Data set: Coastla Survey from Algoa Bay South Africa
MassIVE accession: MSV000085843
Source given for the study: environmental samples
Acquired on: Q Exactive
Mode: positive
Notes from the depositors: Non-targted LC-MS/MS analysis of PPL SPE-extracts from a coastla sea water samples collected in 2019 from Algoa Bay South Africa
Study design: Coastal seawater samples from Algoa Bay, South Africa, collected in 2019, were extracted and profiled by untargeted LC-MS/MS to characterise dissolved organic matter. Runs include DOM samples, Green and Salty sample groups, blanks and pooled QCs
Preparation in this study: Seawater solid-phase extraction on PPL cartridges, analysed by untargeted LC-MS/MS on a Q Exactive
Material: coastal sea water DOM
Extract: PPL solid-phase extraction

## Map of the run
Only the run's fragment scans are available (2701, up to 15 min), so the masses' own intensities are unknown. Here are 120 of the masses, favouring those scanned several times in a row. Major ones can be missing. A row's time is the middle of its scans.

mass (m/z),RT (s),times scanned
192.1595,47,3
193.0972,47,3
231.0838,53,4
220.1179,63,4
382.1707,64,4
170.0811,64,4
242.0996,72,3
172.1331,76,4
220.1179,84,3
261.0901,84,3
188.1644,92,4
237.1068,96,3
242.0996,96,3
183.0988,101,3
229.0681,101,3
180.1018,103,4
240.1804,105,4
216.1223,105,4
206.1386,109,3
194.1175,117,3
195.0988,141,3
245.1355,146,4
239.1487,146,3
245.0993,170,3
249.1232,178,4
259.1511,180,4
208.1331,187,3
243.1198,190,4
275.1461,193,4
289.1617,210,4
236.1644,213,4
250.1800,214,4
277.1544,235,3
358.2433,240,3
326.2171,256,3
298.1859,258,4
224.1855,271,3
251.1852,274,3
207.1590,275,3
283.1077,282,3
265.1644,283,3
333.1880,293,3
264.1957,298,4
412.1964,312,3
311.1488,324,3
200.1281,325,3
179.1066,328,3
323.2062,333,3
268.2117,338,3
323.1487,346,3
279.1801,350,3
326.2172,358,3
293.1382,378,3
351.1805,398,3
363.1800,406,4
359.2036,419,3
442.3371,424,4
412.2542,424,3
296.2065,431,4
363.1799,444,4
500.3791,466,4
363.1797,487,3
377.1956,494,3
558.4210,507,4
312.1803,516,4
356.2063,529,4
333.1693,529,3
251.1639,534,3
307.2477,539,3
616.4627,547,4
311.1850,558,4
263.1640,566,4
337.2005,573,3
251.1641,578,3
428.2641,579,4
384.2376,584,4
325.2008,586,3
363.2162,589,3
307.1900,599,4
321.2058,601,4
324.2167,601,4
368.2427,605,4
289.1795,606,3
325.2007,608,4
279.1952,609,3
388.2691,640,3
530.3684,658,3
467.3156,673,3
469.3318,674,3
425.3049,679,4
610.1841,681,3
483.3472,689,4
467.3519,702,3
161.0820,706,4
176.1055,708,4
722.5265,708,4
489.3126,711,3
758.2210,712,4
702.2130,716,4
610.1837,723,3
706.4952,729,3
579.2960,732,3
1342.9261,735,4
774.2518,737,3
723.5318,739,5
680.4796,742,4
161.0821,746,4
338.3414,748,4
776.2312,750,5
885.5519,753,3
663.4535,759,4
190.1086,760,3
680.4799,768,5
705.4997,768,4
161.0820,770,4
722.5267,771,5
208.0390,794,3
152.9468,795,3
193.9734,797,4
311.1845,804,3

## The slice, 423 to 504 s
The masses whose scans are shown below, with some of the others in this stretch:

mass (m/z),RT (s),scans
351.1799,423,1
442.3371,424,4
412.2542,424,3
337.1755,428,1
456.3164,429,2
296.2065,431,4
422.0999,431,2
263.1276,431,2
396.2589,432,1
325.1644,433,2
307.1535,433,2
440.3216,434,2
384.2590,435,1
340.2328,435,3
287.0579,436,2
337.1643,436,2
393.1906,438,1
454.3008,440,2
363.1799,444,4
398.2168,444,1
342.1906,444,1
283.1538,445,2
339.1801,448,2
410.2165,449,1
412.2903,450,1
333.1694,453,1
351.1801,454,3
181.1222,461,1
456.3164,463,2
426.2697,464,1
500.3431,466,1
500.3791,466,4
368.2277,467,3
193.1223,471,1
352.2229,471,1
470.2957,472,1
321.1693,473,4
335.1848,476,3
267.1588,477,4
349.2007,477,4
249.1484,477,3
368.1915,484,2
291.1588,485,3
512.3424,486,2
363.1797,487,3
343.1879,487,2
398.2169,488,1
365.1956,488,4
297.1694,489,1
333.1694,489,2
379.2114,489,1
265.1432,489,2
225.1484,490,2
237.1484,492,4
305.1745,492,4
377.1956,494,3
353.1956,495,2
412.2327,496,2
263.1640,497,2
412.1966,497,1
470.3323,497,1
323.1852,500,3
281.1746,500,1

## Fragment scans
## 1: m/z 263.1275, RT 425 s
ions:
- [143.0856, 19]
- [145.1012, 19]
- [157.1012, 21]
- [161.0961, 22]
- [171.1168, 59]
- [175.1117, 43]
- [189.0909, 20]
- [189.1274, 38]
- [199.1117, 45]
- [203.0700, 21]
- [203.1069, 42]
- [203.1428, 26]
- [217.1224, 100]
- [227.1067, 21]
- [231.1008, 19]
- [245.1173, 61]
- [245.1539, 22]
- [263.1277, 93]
Composition C15H19O4+; not identified further. Class: Prenol lipids.
Annotated peaks: 143.0856 C11H11+ | 145.1012 C11H13+ | 157.1012 C12H13+ | 161.0961 C11H13O+ | 171.1168 C13H15+ loss of C2H4O4 | 175.1117 C12H15O+ loss of C3H4O3 | 189.0909 C12H13O2+ loss of C3H6O2 | 189.1274 C13H17O+ loss of C2H2O3 | 199.1117 C14H15O+ loss of CH2O2 + H2O | 203.0700 C12H11O3+ loss of C3H8O | 203.1069 C13H15O2+ loss of C2H4O2 | 217.1224 C14H17O2+ loss of CH2O2 | 227.1067 C15H15O2+ loss of 2 H2O | 231.1008 C14H15O3+ loss of CH4O | 245.1173 C15H17O3+ loss of H2O | 263.1277 precursor

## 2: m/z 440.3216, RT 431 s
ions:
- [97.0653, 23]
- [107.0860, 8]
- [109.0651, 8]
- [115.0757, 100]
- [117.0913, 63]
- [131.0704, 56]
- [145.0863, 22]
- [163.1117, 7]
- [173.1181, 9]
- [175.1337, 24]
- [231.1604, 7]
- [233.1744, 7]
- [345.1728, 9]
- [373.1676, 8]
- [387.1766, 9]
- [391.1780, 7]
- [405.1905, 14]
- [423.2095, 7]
Likely formula C21H42O8 ([M+NH4]+, ion C21H46NO8+). Class: Organooxygen compounds.
Annotated peaks: 97.0653 C6H9O+ | 107.0860 C8H11+ | 109.0651 C7H9O+ | 115.0757 C6H11O2+ | 117.0913 C6H13O2+ | 131.0704 C6H11O3+ | 145.0863 C7H13O3+ | 163.1117 C11H15O+ | 173.1181 C9H17O3+ | 175.1337 C9H19O3+ | 233.1744 C12H25O4+

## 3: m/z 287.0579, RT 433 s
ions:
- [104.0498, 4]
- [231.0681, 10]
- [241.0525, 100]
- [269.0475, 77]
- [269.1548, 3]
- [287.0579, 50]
Level 2: Oxazepam | C15H11ClN2O2 | [M+H]+ | O=C1Nc2ccc(Cl)cc2C(c2ccccc2)=NC1O. Compound class: Organoheterocyclic compounds > Benzodiazepines.
Annotated peaks: 104.0498 C7H6N+ | 231.0681 C13H12ClN2+ loss of C2O2 | 241.0525 C14H10ClN2+ loss of CH2O2 | 269.0475 C15H10ClN2O+ loss of H2O | 287.0579 precursor

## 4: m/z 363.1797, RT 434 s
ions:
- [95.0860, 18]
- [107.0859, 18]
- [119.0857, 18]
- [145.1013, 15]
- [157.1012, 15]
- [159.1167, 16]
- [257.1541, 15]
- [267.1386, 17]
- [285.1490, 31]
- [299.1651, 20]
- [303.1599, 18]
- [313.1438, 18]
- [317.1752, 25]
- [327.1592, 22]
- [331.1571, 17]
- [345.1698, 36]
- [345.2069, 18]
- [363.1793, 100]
Likely formula C20H26O6 ([M+H]+, ion C20H27O6+).
Annotated peaks: 95.0860 C7H11+ | 107.0859 C8H11+ | 119.0857 C9H11+ | 145.1013 C11H13+ | 157.1012 C12H13+ | 159.1167 C12H15+ | 257.1541 C17H21O2+ | 267.1386 C18H19O2+ | 285.1490 C18H21O3+ loss of C2H6O3 | 299.1651 C19H23O3+ loss of CH2O2 + H2O | 303.1599 C18H23O4+ loss of C2H4O2 | 313.1438 C19H21O4+ | 317.1752 C19H25O4+ loss of CH2O2 | 327.1592 C20H23O4+ loss of 2 H2O | 345.1698 C20H25O5+ loss of H2O | 363.1793 precursor

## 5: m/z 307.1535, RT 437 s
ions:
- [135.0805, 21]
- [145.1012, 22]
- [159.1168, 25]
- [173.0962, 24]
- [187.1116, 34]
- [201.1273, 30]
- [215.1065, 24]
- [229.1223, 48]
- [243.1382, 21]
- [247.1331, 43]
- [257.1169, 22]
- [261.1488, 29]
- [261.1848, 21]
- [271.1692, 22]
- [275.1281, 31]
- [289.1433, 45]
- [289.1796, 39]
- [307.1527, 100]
Composition C17H23O5+; not identified further.
Annotated peaks: 135.0805 C9H11O+ | 145.1012 C11H13+ | 159.1168 C12H15+ | 173.0962 C12H13O+ | 187.1116 C13H15O+ | 201.1273 C14H17O+ | 215.1065 C14H15O2+ loss of C3H8O3 | 229.1223 C15H17O2+ loss of C2H6O3 | 243.1382 C16H19O2+ loss of CH2O2 + H2O | 247.1331 C15H19O3+ loss of C2H4O2 | 257.1169 C16H17O3+ | 261.1488 C16H21O3+ loss of CH2O2 | 275.1281 C16H19O4+ loss of CH4O | 289.1433 C17H21O4+ loss of H2O | 307.1527 precursor

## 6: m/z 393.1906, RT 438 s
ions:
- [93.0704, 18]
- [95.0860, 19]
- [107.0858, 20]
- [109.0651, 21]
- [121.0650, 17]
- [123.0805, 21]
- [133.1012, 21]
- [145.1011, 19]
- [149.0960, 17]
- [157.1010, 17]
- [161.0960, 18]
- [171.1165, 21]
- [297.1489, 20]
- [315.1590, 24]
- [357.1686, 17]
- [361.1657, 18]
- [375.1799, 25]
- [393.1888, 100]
Likely formula C21H28O7 ([M+H]+, ion C21H29O7+). Class: Prenol lipids.
Annotated peaks: 93.0704 C7H9+ | 95.0860 C7H11+ | 107.0858 C8H11+ | 109.0651 C7H9O+ | 121.0650 C8H9O+ | 123.0805 C8H11O+ | 145.1011 C11H13+ | 149.0960 C10H13O+ | 157.1010 C12H13+ | 161.0960 C11H13O+ | 171.1165 C13H15+ | 297.1489 C19H21O3+ | 315.1590 C19H23O4+ loss of C2H6O3 | 361.1657 C20H25O6+ loss of CH4O | 375.1799 C21H27O6+ loss of H2O | 393.1888 precursor

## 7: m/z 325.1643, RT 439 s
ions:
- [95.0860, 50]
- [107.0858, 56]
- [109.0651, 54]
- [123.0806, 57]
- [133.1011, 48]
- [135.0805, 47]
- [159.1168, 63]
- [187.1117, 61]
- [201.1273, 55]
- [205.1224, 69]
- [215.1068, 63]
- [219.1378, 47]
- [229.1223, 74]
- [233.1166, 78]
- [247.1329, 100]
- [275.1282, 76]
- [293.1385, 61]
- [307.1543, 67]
Likely formula C17H24O6 ([M+H]+, ion C17H25O6+).
Annotated peaks: 95.0860 C7H11+ | 107.0858 C8H11+ | 109.0651 C7H9O+ | 123.0806 C8H11O+ | 135.0805 C9H11O+ | 159.1168 C12H15+ | 187.1117 C13H15O+ | 201.1273 C14H17O+ | 205.1224 C13H17O2+ | 215.1068 C14H15O2+ | 219.1378 C14H19O2+ | 229.1223 C15H17O2+ | 233.1166 C14H17O3+ loss of C3H8O3 | 247.1329 C15H19O3+ loss of C2H6O3 | 275.1282 C16H19O4+ | 293.1385 C16H21O5+ loss of CH4O | 307.1543 C17H23O5+ loss of H2O

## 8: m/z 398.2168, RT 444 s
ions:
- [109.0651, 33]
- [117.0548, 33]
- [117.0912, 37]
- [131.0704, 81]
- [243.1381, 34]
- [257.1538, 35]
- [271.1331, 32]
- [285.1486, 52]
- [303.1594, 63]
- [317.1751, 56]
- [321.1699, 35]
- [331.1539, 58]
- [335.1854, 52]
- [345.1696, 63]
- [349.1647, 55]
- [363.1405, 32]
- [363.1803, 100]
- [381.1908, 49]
Likely formula C20H28O7 ([M+NH4]+, ion C20H32NO7+).
Annotated peaks: 109.0651 C7H9O+ | 117.0548 C5H9O3+ | 117.0912 C6H13O2+ | 131.0704 C6H11O3+ | 257.1538 C17H21O2+ | 271.1331 C17H19O3+ | 285.1486 C18H21O3+ | 303.1594 C18H23O4+ | 317.1751 C19H25O4+ | 321.1699 C18H25O5+ loss of C2H7NO2 | 331.1539 C19H23O5+ | 335.1854 C19H27O5+ loss of CH5NO2 | 345.1696 C20H25O5+ loss of 2 H2O + NH3 | 349.1647 C19H25O6+ | 363.1803 C20H27O6+ loss of H2O + NH3 | 381.1908 C20H29O7+ loss of NH3

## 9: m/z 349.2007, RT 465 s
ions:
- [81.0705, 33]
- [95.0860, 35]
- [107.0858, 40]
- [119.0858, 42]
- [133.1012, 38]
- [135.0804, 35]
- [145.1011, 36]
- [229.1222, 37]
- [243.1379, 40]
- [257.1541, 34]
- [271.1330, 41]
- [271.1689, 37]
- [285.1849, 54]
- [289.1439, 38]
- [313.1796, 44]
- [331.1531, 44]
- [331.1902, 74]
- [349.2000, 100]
Likely formula C20H28O5 ([M+H]+, ion C20H29O5+).
Annotated peaks: 81.0705 C6H9+ | 95.0860 C7H11+ | 107.0858 C8H11+ | 119.0858 C9H11+ | 135.0804 C9H11O+ | 145.1011 C11H13+ | 229.1222 C15H17O2+ | 243.1379 C16H19O2+ | 257.1541 C17H21O2+ loss of C3H8O3 | 271.1330 C17H19O3+ | 271.1689 C18H23O2+ loss of C2H6O3 | 285.1849 C19H25O2+ loss of CH2O2 + H2O | 289.1439 C17H21O4+ loss of C3H8O | 313.1796 C20H25O3+ loss of 2 H2O | 331.1902 C20H27O4+ loss of H2O | 349.2000 precursor

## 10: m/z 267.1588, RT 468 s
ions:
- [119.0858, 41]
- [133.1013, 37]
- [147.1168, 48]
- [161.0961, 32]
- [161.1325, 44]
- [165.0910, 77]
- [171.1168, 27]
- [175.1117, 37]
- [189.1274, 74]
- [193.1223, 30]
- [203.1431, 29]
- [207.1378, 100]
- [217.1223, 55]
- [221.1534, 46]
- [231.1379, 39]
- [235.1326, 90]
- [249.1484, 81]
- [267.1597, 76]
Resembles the [M+H]+ spectrum of parthenolide (C=C1C(=O)OC2C1CCC(C)=CCCC1(C)OC21, m/z 249.1485); the precursor differs by +H2O. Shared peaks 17, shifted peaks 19. Ion formula C15H23O4+. The link is tentative.
Annotated peaks: 119.0858 C9H11+ | 147.1168 C11H15+ | 161.0961 C11H13O+ | 161.1325 C12H17+ | 165.0910 C10H13O2+ | 171.1168 C13H15+ | 175.1117 C12H15O+ loss of C3H8O3 | 189.1274 C13H17O+ loss of C2H6O3 | 193.1223 C12H17O2+ loss of C3H6O2 | 203.1431 C14H19O+ loss of CH2O2 + H2O | 207.1378 C13H19O2+ loss of C2H4O2 | 221.1534 C14H21O2+ loss of CH2O2 | 231.1379 C15H19O2+ loss of 2 H2O | 249.1484 C15H21O3+ loss of H2O | 267.1597 precursor

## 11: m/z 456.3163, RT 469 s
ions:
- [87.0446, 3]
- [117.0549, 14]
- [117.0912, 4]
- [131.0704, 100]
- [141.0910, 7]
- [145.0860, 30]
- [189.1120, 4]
Likely formula C21H42O9 ([M+NH4]+, ion C21H46NO9+).
Annotated peaks: 117.0549 C5H9O3+ | 131.0704 C6H11O3+ | 141.0910 C8H13O2+ | 145.0860 C7H13O3+

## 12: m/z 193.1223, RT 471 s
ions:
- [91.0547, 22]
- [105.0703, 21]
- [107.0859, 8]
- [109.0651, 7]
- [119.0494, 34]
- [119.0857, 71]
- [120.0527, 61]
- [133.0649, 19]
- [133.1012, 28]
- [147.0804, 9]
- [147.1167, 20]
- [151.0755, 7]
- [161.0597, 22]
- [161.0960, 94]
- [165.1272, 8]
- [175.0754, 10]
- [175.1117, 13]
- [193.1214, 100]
Composition C12H17O2+; not identified further.
Annotated peaks: 91.0547 C7H7+ | 105.0703 C8H9+ loss of C4H8O2 | 107.0859 C8H11+ loss of C4H6O2 | 109.0651 C7H9O+ loss of C5H8O | 119.0494 C8H7O+ loss of C4H10O | 119.0857 C9H11+ loss of C3H6O2 | 133.0649 C9H9O+ loss of C3H8O | 147.0804 C10H11O+ loss of C2H6O | 147.1167 C11H15+ loss of CH2O2 | 151.0755 C9H11O2+ loss of C3H6 | 161.0960 C11H13O+ loss of CH4O | 165.1272 C11H17O+ loss of CO | 175.1117 C12H15O+ loss of H2O | 193.1214 precursor

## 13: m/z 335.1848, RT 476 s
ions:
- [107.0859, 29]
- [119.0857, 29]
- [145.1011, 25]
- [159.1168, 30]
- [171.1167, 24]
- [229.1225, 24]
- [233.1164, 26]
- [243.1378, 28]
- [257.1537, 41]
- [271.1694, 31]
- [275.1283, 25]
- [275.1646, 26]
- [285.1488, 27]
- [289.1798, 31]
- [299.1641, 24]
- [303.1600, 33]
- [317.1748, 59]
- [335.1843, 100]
Composition C19H27O5+; not identified further.
Annotated peaks: 107.0859 C8H11+ | 119.0857 C9H11+ | 145.1011 C11H13+ | 159.1168 C12H15+ | 171.1167 C13H15+ | 229.1225 C15H17O2+ | 233.1164 C14H17O3+ | 243.1378 C16H19O2+ loss of C3H8O3 | 257.1537 C17H21O2+ loss of C2H6O3 | 271.1694 C18H23O2+ loss of CH2O2 + H2O | 275.1283 C16H19O4+ loss of C3H8O | 275.1646 C17H23O3+ loss of C2H4O2 | 285.1488 C18H21O3+ | 289.1798 C18H25O3+ loss of CH2O2 | 299.1641 C19H23O3+ loss of 2 H2O | 303.1600 C18H23O4+ loss of CH4O | 317.1748 C19H25O4+ loss of H2O | 335.1843 precursor

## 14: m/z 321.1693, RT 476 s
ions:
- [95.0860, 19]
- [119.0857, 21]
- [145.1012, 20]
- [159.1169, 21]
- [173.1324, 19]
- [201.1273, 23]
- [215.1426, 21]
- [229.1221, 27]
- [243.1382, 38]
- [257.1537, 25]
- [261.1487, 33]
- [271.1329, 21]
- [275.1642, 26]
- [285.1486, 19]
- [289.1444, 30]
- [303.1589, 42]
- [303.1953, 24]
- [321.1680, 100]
Likely formula C18H24O5 ([M+H]+, ion C18H25O5+).
Annotated peaks: 95.0860 C7H11+ | 119.0857 C9H11+ | 145.1012 C11H13+ | 159.1169 C12H15+ | 173.1324 C13H17+ | 201.1273 C14H17O+ | 215.1426 C15H19O+ | 229.1221 C15H17O2+ loss of C3H8O3 | 243.1382 C16H19O2+ loss of C2H6O3 | 257.1537 C17H21O2+ loss of CH2O2 + H2O | 261.1487 C16H21O3+ loss of C2H4O2 | 271.1329 C17H19O3+ | 275.1642 C17H23O3+ loss of CH2O2 | 285.1486 C18H21O3+ loss of 2 H2O | 289.1444 C17H21O4+ loss of CH4O | 303.1589 C18H23O4+ loss of H2O | 321.1680 precursor

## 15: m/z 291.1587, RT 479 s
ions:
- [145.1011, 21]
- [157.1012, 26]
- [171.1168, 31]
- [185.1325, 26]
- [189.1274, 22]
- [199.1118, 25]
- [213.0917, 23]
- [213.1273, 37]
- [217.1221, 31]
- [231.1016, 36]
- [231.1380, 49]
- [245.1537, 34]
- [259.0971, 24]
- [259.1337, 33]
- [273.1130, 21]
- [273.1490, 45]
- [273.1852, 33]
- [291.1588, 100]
Composition C17H23O4+; not identified further.
Annotated peaks: 145.1011 C11H13+ | 157.1012 C12H13+ | 171.1168 C13H15+ | 185.1325 C14H17+ | 189.1274 C13H17O+ | 199.1118 C14H15O+ loss of C3H8O3 | 213.0917 C14H13O2+ | 213.1273 C15H17O+ loss of C2H6O3 | 217.1221 C14H17O2+ loss of C3H6O2 | 231.1016 C14H15O3+ loss of C3H8O | 231.1380 C15H19O2+ loss of C2H4O2 | 245.1537 C16H21O2+ loss of CH2O2 | 259.1337 C16H19O3+ loss of CH4O | 273.1490 C17H21O3+ loss of H2O | 291.1588 precursor

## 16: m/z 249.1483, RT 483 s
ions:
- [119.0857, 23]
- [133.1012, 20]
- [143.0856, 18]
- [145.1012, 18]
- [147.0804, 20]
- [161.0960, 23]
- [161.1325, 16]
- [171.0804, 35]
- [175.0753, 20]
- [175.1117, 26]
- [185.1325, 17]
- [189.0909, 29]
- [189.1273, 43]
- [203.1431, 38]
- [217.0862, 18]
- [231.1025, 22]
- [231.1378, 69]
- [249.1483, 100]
Composition C15H21O3+; not identified further.
Annotated peaks: 119.0857 C9H11+ | 143.0856 C11H11+ | 145.1012 C11H13+ | 147.0804 C10H11O+ | 161.0960 C11H13O+ loss of C4H8O2 | 161.1325 C12H17+ loss of C3H4O3 | 171.0804 C12H11O+ | 175.0753 C11H11O2+ loss of C4H10O | 175.1117 C12H15O+ loss of C3H6O2 | 185.1325 C14H17+ loss of CH2O2 + H2O | 189.0909 C12H13O2+ loss of C3H8O | 189.1273 C13H17O+ loss of C2H4O2 | 203.1431 C14H19O+ loss of CH2O2 | 231.1378 C15H19O2+ loss of H2O | 249.1483 precursor

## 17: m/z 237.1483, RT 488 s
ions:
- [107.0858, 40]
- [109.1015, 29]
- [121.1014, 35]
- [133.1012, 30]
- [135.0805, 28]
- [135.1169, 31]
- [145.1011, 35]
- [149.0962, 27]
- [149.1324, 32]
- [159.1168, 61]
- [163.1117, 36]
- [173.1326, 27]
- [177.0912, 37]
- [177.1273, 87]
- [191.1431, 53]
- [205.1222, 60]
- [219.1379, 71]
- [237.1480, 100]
Composition C14H21O3+; not identified further.
Annotated peaks: 107.0858 C8H11+ | 109.1015 C8H13+ | 135.0805 C9H11O+ | 135.1169 C10H15+ | 145.1011 C11H13+ loss of C3H8O3 | 149.0962 C10H13O+ loss of C4H8O2 | 149.1324 C11H17+ loss of C3H4O3 | 159.1168 C12H15+ loss of C2H6O3 | 163.1117 C11H15O+ loss of C3H6O2 | 173.1326 C13H17+ loss of CH2O2 + H2O | 177.0912 C11H13O2+ loss of C3H8O | 177.1273 C12H17O+ loss of C2H4O2 | 191.1431 C13H19O+ loss of CH2O2 | 205.1222 C13H17O2+ loss of CH4O | 219.1379 C14H19O2+ loss of H2O | 237.1480 precursor

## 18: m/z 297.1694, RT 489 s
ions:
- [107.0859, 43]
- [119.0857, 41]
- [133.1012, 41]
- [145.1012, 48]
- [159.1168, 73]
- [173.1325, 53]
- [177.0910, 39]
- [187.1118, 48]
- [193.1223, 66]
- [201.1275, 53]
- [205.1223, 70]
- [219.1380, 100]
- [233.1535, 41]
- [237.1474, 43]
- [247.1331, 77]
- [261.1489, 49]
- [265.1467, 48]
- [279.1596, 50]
Likely formula C16H24O5 ([M+H]+, ion C16H25O5+).
Annotated peaks: 107.0859 C8H11+ | 119.0857 C9H11+ | 145.1012 C11H13+ | 159.1168 C12H15+ | 173.1325 C13H17+ | 177.0910 C11H13O2+ | 187.1118 C13H15O+ | 193.1223 C12H17O2+ | 201.1275 C14H17O+ | 205.1223 C13H17O2+ loss of C3H8O3 | 219.1380 C14H19O2+ loss of C2H6O3 | 233.1535 C15H21O2+ loss of CH2O2 + H2O | 247.1331 C15H19O3+ | 261.1489 C16H21O3+ loss of 2 H2O | 279.1596 C16H23O4+ loss of H2O

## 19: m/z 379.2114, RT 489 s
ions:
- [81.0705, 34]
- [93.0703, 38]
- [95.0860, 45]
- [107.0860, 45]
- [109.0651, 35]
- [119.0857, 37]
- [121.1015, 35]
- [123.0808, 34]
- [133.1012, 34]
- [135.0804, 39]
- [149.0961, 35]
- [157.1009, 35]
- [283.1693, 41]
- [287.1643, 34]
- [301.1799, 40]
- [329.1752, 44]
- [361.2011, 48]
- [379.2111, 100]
Likely formula C21H30O6 ([M+H]+, ion C21H31O6+).
Annotated peaks: 81.0705 C6H9+ | 93.0703 C7H9+ | 95.0860 C7H11+ | 107.0860 C8H11+ | 109.0651 C7H9O+ | 119.0857 C9H11+ | 123.0808 C8H11O+ | 135.0804 C9H11O+ | 149.0961 C10H13O+ | 157.1009 C12H13+ | 283.1693 C19H23O2+ | 287.1643 C18H23O3+ loss of C3H8O3 | 301.1799 C19H25O3+ loss of C2H6O3 | 329.1752 C20H25O4+ | 361.2011 C21H29O5+ loss of H2O | 379.2111 precursor

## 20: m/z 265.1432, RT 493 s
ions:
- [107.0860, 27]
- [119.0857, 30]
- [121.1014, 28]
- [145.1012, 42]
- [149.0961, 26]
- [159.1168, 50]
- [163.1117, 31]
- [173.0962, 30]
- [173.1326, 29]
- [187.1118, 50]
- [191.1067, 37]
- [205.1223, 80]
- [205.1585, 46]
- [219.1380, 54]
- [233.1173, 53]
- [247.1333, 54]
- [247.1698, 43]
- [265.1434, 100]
Composition C15H21O4+; not identified further.
Annotated peaks: 107.0860 C8H11+ | 119.0857 C9H11+ | 145.1012 C11H13+ | 149.0961 C10H13O+ | 159.1168 C12H15+ | 163.1117 C11H15O+ | 173.0962 C12H13O+ loss of C3H8O3 | 173.1326 C13H17+ loss of C2H4O4 | 187.1118 C13H15O+ loss of C2H6O3 | 191.1067 C12H15O2+ loss of C3H6O2 | 205.1223 C13H17O2+ loss of C2H4O2 | 219.1380 C14H19O2+ loss of CH2O2 | 233.1173 C14H17O3+ loss of CH4O | 247.1333 C15H19O3+ loss of H2O | 265.1434 precursor

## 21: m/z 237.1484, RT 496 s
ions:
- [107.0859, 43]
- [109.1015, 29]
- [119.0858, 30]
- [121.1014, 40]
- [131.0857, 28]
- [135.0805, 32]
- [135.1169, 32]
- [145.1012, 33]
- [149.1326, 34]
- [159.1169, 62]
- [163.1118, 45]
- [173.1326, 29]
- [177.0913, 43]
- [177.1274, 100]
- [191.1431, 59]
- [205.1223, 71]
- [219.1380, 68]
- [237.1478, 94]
Likely formula C14H20O3 ([M+H]+, ion C14H21O3+).
Annotated peaks: 107.0859 C8H11+ | 109.1015 C8H13+ | 119.0858 C9H11+ | 131.0857 C10H11+ | 135.0805 C9H11O+ | 135.1169 C10H15+ | 145.1012 C11H13+ loss of C3H8O3 | 149.1326 C11H17+ loss of C3H4O3 | 159.1169 C12H15+ loss of C2H6O3 | 163.1118 C11H15O+ loss of C3H6O2 | 173.1326 C13H17+ loss of CH2O2 + H2O | 177.0913 C11H13O2+ loss of C3H8O | 177.1274 C12H17O+ loss of C2H4O2 | 191.1431 C13H19O+ loss of CH2O2 | 205.1223 C13H17O2+ loss of CH4O | 219.1380 C14H19O2+ loss of H2O | 237.1478 precursor

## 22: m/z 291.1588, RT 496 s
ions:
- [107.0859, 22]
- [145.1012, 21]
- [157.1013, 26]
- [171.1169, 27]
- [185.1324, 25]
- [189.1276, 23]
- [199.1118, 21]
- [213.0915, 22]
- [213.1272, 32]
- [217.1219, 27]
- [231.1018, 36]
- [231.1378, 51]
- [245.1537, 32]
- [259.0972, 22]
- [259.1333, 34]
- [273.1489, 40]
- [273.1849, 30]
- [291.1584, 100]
Composition C17H23O4+; not identified further.
Annotated peaks: 107.0859 C8H11+ | 145.1012 C11H13+ | 157.1013 C12H13+ | 171.1169 C13H15+ | 185.1324 C14H17+ | 189.1276 C13H17O+ | 199.1118 C14H15O+ loss of C3H8O3 | 213.0915 C14H13O2+ | 213.1272 C15H17O+ loss of C2H6O3 | 217.1219 C14H17O2+ loss of C3H6O2 | 231.1018 C14H15O3+ loss of C3H8O | 231.1378 C15H19O2+ loss of C2H4O2 | 245.1537 C16H21O2+ loss of CH2O2 | 259.1333 C16H19O3+ loss of CH4O | 273.1489 C17H21O3+ loss of H2O | 291.1584 precursor

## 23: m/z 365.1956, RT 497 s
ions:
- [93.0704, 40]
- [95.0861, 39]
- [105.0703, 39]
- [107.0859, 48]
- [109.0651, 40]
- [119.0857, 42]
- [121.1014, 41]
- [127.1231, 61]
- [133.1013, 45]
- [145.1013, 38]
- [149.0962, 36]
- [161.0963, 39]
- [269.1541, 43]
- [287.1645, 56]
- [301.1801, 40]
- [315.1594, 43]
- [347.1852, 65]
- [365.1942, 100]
Composition C20H29O6+; not identified further.
Annotated peaks: 93.0704 C7H9+ | 95.0861 C7H11+ | 105.0703 C8H9+ | 107.0859 C8H11+ | 109.0651 C7H9O+ | 119.0857 C9H11+ | 145.1013 C11H13+ | 149.0962 C10H13O+ | 161.0963 C11H13O+ | 269.1541 C18H21O2+ | 287.1645 C18H23O3+ loss of C2H6O3 | 301.1801 C19H25O3+ loss of CH2O2 + H2O | 315.1594 C19H23O4+ | 347.1852 C20H27O5+ loss of H2O | 365.1942 precursor

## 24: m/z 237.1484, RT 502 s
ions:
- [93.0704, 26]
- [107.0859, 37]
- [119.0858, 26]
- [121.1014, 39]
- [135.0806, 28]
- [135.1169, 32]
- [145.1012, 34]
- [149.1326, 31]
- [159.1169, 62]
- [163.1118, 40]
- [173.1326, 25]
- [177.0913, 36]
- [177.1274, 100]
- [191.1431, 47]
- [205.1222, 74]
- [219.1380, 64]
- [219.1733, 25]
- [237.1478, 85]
Likely formula C14H20O3 ([M+H]+, ion C14H21O3+).
Annotated peaks: 93.0704 C7H9+ | 107.0859 C8H11+ | 119.0858 C9H11+ | 135.0806 C9H11O+ | 135.1169 C10H15+ | 145.1012 C11H13+ loss of C3H8O3 | 149.1326 C11H17+ loss of C3H4O3 | 159.1169 C12H15+ loss of C2H6O3 | 163.1118 C11H15O+ loss of C3H6O2 | 173.1326 C13H17+ loss of CH2O2 + H2O | 177.0913 C11H13O2+ loss of C3H8O | 177.1274 C12H17O+ loss of C2H4O2 | 191.1431 C13H19O+ loss of CH2O2 | 205.1222 C13H17O2+ loss of CH4O | 219.1380 C14H19O2+ loss of H2O | 237.1478 precursor

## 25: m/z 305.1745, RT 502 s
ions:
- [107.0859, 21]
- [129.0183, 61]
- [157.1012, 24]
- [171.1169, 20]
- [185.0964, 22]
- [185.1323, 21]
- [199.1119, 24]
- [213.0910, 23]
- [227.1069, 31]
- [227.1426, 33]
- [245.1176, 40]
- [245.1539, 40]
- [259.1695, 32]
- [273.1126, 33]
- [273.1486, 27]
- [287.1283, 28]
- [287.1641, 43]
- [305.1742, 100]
Composition C18H25O4+; not identified further.
Annotated peaks: 107.0859 C8H11+ | 129.0183 C5H5O4+ | 157.1012 C12H13+ | 171.1169 C13H15+ | 185.0964 C13H13O+ | 185.1323 C14H17+ | 199.1119 C14H15O+ | 227.1069 C15H15O2+ | 227.1426 C16H19O+ loss of C2H6O3 | 245.1176 C15H17O3+ loss of C3H8O | 245.1539 C16H21O2+ loss of C2H4O2 | 259.1695 C17H23O2+ loss of CH2O2 | 273.1486 C17H21O3+ loss of CH4O | 287.1641 C18H23O3+ loss of H2O | 305.1742 precursor

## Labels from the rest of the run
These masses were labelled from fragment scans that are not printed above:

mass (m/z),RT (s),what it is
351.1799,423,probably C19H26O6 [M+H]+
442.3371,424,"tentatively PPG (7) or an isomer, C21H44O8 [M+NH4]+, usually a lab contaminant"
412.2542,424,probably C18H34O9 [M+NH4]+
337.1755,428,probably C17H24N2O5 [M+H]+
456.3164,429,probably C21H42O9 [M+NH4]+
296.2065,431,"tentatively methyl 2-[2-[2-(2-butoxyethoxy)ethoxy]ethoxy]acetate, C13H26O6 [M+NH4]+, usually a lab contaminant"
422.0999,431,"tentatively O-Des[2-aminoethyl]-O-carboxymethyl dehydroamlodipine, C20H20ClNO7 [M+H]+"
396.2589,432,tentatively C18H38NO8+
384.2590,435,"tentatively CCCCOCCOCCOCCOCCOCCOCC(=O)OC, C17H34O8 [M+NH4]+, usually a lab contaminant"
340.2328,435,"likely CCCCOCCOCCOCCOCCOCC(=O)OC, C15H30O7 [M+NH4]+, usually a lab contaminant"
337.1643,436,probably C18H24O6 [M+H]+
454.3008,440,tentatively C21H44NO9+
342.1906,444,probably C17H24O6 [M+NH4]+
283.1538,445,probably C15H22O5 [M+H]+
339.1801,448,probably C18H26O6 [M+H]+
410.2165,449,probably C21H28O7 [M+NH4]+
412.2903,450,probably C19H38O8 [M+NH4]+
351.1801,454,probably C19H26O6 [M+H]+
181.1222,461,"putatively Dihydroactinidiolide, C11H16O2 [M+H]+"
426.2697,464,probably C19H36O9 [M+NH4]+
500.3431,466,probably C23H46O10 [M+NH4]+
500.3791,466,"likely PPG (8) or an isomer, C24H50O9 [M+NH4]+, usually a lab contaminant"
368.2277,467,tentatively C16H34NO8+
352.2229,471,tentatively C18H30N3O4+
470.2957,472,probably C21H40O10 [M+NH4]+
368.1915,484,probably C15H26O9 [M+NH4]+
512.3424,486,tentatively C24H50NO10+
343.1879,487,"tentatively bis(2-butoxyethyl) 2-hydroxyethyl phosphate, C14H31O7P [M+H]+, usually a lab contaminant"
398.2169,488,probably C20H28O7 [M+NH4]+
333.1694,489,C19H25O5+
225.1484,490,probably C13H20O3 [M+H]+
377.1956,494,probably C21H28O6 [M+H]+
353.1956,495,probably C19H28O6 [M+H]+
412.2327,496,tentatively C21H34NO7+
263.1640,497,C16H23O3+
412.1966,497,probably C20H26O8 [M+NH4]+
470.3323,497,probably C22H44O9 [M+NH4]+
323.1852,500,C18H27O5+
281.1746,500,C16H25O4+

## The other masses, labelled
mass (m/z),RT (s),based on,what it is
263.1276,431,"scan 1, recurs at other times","C15H19O4+ (perhaps background, or a peak's tail)"
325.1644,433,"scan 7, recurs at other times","probably C17H24O6 [M+H]+ (perhaps background, or a peak's tail)"
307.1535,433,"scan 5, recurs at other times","C17H23O5+ (perhaps background, or a peak's tail)"
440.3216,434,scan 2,probably C21H42O8 [M+NH4]+
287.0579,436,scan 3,"putatively Oxazepam, C15H11ClN2O2 [M+H]+"
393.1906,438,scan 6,probably C21H28O7 [M+H]+
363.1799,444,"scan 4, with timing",probably [M+H-H2O]+ of the molecule that gives 398.2168 (C20H28O7)
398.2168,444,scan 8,probably C20H28O7 [M+NH4]+
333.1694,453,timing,probably [M+H-H2O]+ of the molecule that gives 351.1801 (C19H26O6)
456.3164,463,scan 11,probably C21H42O9 [M+NH4]+
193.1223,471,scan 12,C12H17O2+
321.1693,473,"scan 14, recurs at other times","probably C18H24O5 [M+H]+ (perhaps background, or a peak's tail)"
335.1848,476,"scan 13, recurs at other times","C19H27O5+ (perhaps background, or a peak's tail)"
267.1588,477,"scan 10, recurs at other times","C15H23O4+ (perhaps background, or a peak's tail)"
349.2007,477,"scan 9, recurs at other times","probably C20H28O5 [M+H]+ (perhaps background, or a peak's tail)"
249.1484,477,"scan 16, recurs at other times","C15H21O3+ (perhaps background, or a peak's tail)"
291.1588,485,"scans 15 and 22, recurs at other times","C17H23O4+ (perhaps background, or a peak's tail)"
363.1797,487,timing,probably [M+H-H2O]+ of the molecule that gives 398.2169 (C20H28O7)
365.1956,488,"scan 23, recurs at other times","C20H29O6+ (perhaps background, or a peak's tail)"
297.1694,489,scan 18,probably C16H24O5 [M+H]+
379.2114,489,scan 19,probably C21H30O6 [M+H]+
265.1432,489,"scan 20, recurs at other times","C15H21O4+ (perhaps background, or a peak's tail)"
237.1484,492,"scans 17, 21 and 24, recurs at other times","probably C14H20O3 [M+H]+ (perhaps background, or a peak's tail)"
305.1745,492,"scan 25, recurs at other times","C18H25O4+ (perhaps background, or a peak's tail)"

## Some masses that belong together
- At 444 s, 2 masses probably come from one molecule, C20H28O7: 398.2168 [M+NH4]+ and 363.1799 [M+H-H2O]+.
- At 454 s, 2 masses probably come from one molecule, C19H26O6: 351.1801 [M+H]+ and 333.1694 [M+H-H2O]+.
- At 488 s, 2 masses probably come from one molecule, C20H28O7: 398.2169 [M+NH4]+ and 363.1797 [M+H-H2O]+.